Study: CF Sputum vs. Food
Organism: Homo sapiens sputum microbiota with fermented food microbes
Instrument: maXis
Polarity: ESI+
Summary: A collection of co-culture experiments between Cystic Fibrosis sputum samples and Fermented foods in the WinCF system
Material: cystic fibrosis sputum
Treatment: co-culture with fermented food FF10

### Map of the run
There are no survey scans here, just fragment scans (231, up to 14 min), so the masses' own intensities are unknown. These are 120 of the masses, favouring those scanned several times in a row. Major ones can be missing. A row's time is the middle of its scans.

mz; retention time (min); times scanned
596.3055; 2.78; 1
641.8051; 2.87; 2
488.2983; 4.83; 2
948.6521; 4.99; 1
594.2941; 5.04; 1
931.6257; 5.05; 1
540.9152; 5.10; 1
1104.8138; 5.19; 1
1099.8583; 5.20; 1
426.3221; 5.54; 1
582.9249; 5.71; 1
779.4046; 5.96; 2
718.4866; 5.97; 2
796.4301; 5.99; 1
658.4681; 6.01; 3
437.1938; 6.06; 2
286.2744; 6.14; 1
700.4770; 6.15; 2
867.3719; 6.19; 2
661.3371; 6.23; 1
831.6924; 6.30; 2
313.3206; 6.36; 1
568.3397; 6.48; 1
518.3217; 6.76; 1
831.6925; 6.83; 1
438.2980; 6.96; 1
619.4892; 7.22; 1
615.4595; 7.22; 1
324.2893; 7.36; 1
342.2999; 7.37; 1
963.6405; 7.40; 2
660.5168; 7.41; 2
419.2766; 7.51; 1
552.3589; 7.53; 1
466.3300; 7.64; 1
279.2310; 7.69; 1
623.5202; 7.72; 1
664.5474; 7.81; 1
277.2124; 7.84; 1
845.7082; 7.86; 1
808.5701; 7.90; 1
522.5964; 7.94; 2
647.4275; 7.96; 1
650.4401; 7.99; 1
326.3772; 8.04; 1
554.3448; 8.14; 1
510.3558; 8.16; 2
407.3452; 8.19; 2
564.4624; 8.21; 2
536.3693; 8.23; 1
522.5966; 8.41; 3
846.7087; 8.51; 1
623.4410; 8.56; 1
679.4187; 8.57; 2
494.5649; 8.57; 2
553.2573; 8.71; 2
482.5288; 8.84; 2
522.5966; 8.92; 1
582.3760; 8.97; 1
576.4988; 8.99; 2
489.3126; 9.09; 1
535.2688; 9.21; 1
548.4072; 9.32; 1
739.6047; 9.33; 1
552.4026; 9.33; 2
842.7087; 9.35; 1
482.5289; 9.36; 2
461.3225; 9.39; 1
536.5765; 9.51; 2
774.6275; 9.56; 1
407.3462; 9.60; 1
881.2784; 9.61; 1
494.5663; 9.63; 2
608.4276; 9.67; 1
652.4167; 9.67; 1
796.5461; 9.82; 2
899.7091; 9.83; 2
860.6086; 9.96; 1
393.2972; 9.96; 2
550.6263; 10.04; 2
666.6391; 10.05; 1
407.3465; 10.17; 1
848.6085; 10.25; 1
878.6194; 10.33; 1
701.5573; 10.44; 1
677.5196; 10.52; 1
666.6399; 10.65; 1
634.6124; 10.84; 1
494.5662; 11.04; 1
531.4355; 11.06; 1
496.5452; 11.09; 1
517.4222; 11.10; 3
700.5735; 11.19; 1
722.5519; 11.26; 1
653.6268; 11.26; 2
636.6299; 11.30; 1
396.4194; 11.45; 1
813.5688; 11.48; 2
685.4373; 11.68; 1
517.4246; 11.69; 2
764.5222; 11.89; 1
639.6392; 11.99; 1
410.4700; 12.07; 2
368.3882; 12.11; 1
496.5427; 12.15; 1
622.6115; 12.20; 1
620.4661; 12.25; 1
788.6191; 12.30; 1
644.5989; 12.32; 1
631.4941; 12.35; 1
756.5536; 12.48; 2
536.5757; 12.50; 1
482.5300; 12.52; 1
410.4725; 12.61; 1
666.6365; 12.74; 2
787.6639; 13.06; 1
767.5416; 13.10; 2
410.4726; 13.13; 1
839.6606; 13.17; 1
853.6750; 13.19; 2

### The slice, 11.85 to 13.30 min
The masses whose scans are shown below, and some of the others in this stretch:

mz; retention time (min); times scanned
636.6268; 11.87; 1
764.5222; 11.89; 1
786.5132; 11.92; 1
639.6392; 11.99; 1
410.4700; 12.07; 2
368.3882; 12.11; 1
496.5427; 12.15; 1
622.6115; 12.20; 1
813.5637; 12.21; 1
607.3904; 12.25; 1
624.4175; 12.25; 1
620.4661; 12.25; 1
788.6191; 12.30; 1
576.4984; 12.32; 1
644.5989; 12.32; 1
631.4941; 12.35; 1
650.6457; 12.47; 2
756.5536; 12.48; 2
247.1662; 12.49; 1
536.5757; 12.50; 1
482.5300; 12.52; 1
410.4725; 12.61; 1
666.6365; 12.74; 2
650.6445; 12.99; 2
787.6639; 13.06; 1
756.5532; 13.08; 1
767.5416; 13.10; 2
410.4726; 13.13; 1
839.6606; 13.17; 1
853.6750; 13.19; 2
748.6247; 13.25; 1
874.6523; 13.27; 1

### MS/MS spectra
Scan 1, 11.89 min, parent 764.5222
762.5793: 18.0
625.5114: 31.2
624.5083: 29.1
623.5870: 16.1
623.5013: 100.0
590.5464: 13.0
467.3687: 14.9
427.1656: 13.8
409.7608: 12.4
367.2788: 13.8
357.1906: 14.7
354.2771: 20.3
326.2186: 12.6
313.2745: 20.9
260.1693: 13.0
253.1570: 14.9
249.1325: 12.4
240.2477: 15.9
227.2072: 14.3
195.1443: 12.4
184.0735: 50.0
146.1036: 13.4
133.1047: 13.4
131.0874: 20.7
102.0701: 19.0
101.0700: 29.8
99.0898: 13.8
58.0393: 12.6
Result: Neutral losses: C2H8NO4P to 623.5013. Composition C43H75NO8P+; not identified further.

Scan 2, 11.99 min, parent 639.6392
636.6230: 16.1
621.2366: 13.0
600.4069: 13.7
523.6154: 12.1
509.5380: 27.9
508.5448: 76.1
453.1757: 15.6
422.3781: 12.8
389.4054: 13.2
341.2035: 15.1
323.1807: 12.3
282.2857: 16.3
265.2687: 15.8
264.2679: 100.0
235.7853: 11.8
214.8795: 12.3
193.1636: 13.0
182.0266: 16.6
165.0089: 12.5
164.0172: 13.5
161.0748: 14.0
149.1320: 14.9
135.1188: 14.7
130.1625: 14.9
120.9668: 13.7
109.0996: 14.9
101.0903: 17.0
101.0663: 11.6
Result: Likely the lipid Cer 40:1;O2 (C40H79NO3, [M+NH4]+). Some main peaks are unassigned, so the spectrum may be mixed.

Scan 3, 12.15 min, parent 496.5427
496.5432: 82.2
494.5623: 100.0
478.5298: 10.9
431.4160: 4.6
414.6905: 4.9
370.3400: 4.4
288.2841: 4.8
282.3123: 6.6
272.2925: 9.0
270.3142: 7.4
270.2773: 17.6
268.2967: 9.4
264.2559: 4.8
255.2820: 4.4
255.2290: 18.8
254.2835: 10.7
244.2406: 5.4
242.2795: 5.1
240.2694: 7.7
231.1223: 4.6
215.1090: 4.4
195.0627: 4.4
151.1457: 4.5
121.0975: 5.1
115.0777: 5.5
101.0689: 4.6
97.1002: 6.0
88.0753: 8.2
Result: Low-mass fragments fit 121.0975 C4H13N2O2+, 88.0753 C4H10NO+. No formula scored well. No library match.

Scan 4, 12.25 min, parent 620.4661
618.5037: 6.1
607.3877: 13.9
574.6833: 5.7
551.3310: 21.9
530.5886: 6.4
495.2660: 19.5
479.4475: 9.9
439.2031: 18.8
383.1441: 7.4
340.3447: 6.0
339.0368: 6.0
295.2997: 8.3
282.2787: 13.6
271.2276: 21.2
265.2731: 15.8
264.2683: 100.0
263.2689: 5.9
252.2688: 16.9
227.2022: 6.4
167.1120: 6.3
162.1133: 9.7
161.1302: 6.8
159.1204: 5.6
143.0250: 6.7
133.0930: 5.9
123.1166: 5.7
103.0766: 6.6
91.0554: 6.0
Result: Ion formula probably C33H67NO7P+. (p = 0.58)

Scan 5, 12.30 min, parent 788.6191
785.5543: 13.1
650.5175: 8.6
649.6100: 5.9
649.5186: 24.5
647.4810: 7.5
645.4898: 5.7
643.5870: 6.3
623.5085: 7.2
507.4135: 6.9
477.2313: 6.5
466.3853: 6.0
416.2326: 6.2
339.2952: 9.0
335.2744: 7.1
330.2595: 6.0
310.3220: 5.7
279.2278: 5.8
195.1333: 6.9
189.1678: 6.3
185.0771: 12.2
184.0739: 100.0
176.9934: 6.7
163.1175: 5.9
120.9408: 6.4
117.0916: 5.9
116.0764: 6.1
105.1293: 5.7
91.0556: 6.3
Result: PC 36:1, C44H86NO8P, [M+H]+; phosphatidylcholine by its class-specific fragments. Only the total of carbons and double bonds is known.

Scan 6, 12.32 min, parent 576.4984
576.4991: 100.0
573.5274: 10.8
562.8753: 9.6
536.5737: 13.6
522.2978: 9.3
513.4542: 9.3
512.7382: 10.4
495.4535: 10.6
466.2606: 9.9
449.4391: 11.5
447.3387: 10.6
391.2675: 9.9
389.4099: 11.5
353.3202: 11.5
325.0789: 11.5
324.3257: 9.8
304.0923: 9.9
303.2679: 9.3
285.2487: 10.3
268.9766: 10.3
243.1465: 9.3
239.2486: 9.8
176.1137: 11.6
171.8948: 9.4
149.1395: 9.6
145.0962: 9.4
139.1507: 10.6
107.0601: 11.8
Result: Ion formula probably C34H67NNaO4+. Another ion of the same compound would help confirm this.

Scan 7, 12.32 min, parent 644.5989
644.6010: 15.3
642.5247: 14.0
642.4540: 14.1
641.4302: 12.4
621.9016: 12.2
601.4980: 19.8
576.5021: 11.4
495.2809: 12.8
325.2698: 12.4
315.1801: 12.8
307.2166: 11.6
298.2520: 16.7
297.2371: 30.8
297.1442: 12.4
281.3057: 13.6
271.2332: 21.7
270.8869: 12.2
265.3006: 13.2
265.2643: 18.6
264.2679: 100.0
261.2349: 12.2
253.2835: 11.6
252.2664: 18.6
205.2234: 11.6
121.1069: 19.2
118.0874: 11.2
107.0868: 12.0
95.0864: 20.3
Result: Ion formula probably C42H78NO3+. Some main peaks are unassigned, so the spectrum may be mixed.

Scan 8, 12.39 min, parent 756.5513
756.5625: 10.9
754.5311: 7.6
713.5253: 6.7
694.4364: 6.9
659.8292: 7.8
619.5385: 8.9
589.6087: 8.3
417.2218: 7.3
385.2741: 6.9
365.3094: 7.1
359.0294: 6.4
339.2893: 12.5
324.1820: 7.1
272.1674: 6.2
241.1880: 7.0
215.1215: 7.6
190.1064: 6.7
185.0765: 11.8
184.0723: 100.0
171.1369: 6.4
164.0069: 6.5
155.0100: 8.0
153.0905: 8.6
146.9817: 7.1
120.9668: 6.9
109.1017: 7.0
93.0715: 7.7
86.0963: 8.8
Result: Ion formula probably C42H79NO8P+. (p = 0.75)

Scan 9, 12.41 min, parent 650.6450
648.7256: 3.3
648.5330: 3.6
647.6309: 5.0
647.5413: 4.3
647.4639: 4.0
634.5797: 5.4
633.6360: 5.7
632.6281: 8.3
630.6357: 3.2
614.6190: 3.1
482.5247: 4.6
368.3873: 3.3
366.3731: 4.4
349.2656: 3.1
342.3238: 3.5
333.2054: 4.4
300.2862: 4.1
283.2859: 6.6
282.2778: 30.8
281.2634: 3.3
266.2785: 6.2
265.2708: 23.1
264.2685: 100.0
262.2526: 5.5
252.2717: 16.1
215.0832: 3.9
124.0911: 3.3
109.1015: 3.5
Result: Cer 18:1;O2/24:0, C42H83NO3, [M+H]+; ceramide by its class-specific fragments.

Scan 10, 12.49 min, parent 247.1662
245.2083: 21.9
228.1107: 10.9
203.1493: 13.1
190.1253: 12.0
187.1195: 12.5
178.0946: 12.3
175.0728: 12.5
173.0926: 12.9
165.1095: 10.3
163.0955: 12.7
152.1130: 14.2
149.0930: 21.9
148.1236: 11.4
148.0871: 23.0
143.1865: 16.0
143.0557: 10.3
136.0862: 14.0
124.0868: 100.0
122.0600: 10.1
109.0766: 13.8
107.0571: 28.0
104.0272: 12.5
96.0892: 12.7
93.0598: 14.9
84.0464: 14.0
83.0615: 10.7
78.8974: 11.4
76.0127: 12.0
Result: Ion formula probably C12H19N6+. This spectrum alone may not be enough to confirm it. Some main peaks are unassigned, so the spectrum may be mixed.

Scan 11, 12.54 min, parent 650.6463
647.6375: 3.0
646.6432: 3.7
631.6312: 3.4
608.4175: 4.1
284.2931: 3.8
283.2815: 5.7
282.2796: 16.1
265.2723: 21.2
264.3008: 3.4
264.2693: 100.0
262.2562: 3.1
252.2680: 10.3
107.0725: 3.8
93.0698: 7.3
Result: The fragments point to ceramide: Cer 18:1;O2/24:0, C42H83NO3, [M+H]+.

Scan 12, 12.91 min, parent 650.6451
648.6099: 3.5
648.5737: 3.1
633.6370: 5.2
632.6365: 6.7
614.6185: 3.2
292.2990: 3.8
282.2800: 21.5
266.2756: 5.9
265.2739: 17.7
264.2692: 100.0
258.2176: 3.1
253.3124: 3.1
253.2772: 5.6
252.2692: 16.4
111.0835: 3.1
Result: Lipid: Cer 18:1;O2/24:0 (C42H83NO3, [M+H]+).

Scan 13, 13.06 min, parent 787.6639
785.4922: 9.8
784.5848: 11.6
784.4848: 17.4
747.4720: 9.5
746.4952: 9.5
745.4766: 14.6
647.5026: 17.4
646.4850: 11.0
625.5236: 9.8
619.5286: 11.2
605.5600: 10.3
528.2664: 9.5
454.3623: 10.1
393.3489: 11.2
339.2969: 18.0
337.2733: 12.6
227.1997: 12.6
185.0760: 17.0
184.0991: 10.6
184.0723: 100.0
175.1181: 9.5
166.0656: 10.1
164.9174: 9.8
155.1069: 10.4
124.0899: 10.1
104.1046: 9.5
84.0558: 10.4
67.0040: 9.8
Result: Low-mass fragments fit 155.1069 C9H15O2+, 84.0558 C3H6N3+. No formula scored well. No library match.

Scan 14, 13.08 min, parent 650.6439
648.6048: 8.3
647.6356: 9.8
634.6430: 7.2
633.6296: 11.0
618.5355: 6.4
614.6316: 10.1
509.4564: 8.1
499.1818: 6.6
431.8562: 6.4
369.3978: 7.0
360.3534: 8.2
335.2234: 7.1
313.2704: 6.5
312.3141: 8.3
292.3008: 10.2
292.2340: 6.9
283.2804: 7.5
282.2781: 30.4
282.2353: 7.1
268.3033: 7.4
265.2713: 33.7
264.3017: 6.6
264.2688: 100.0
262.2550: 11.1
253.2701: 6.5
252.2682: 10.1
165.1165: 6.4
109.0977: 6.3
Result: Lipid: Cer 18:1;O2/24:0 (C42H83NO3, [M+H]+).

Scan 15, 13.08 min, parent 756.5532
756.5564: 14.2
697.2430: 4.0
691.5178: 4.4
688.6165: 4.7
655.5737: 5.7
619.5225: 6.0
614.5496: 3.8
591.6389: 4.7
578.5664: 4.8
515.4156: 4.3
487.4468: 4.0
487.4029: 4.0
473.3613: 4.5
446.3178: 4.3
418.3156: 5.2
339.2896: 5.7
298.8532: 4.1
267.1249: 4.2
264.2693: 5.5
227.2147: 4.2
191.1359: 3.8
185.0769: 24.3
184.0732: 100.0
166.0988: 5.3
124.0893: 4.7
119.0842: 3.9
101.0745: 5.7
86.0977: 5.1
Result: Lipid: PC 34:3 (C42H78NO8P, [M+H]+).

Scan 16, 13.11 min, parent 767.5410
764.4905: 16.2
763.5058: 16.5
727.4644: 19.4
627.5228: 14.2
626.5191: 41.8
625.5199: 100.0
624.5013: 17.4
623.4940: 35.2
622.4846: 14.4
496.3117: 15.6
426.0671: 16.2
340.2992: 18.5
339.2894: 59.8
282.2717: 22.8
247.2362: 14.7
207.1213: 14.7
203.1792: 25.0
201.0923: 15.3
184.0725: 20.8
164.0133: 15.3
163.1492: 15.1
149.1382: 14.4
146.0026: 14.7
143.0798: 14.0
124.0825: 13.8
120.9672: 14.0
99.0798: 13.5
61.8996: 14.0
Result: Ion formula probably C43H77NO8P+. The selected precursor is its M+1 isotope peak. (p = 0.78)

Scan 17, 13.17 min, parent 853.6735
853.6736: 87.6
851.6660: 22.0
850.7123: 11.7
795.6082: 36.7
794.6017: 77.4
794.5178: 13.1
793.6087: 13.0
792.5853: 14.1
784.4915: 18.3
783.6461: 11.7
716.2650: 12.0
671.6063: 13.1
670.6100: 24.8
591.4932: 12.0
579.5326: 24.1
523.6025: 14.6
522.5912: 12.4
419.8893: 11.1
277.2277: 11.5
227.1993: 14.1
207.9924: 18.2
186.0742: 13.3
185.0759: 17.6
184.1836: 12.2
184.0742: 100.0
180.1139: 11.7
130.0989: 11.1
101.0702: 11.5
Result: Neutral losses: C3H9N to 794.6017. No formula scored well. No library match.

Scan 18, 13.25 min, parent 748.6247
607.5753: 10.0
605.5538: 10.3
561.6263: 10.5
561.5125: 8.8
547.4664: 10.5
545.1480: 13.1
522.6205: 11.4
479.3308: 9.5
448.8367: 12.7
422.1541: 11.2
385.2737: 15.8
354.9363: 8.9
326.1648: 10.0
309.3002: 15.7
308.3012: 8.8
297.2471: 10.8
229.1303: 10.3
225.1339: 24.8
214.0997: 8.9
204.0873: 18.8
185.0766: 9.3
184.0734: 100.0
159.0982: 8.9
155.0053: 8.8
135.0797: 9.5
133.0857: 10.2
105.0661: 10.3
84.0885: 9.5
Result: [M+H]+ of PC O-34:0, C42H86NO7P (rule-based lipid annotation).

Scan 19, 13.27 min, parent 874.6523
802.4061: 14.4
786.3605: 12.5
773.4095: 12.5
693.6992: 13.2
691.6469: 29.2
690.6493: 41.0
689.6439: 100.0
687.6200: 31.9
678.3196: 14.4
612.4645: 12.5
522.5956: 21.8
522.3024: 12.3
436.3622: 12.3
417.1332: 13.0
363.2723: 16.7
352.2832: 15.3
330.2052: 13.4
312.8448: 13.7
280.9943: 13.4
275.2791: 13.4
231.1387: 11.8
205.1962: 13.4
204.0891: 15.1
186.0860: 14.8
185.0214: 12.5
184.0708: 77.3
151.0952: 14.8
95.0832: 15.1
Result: PS 42:1, C48H92NO10P, [M+H]+; phosphatidylserine by its class-specific fragments.

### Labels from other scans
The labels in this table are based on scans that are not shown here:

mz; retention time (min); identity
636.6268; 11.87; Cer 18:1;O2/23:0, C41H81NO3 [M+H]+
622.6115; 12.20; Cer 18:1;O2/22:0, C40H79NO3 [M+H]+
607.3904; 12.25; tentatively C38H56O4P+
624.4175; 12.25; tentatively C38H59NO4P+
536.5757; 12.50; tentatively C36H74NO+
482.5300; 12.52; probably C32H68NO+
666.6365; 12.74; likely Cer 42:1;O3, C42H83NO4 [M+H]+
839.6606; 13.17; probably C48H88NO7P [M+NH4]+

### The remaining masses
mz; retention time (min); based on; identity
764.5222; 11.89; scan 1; probably C43H75NO8P+
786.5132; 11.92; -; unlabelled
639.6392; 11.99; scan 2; likely Cer 40:1;O2, C40H79NO3 [M+NH4]+ (the spectrum may be mixed)
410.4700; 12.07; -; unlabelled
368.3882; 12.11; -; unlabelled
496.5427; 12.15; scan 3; unlabelled
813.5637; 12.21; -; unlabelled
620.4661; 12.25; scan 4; tentatively C33H67NO7P+
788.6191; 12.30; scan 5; PC 36:1, C44H86NO8P [M+H]+
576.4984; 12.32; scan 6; tentatively C34H67NNaO4+
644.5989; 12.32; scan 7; tentatively C42H78NO3+ (the spectrum may be mixed)
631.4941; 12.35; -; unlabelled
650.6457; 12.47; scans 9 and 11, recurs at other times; Cer 18:1;O2/24:0, C42H83NO3 [M+H]+ (perhaps background, or a peak's tail)
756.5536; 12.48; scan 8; tentatively C42H79NO8P+
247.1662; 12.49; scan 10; tentatively C12H19N6+ (the spectrum may be mixed)
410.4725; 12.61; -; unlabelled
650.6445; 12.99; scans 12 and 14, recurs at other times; Cer 18:1;O2/24:0, C42H83NO3 [M+H]+ (perhaps background, or a peak's tail)
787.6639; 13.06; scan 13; unlabelled
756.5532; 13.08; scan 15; PC 34:3, C42H78NO8P [M+H]+
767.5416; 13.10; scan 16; perhaps an isotope peak of C43H77NO8P+
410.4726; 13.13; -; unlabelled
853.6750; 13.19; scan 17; unlabelled
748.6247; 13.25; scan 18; PC O-34:0, C42H86NO7P [M+H]+
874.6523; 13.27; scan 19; PS 42:1, C48H92NO10P [M+H]+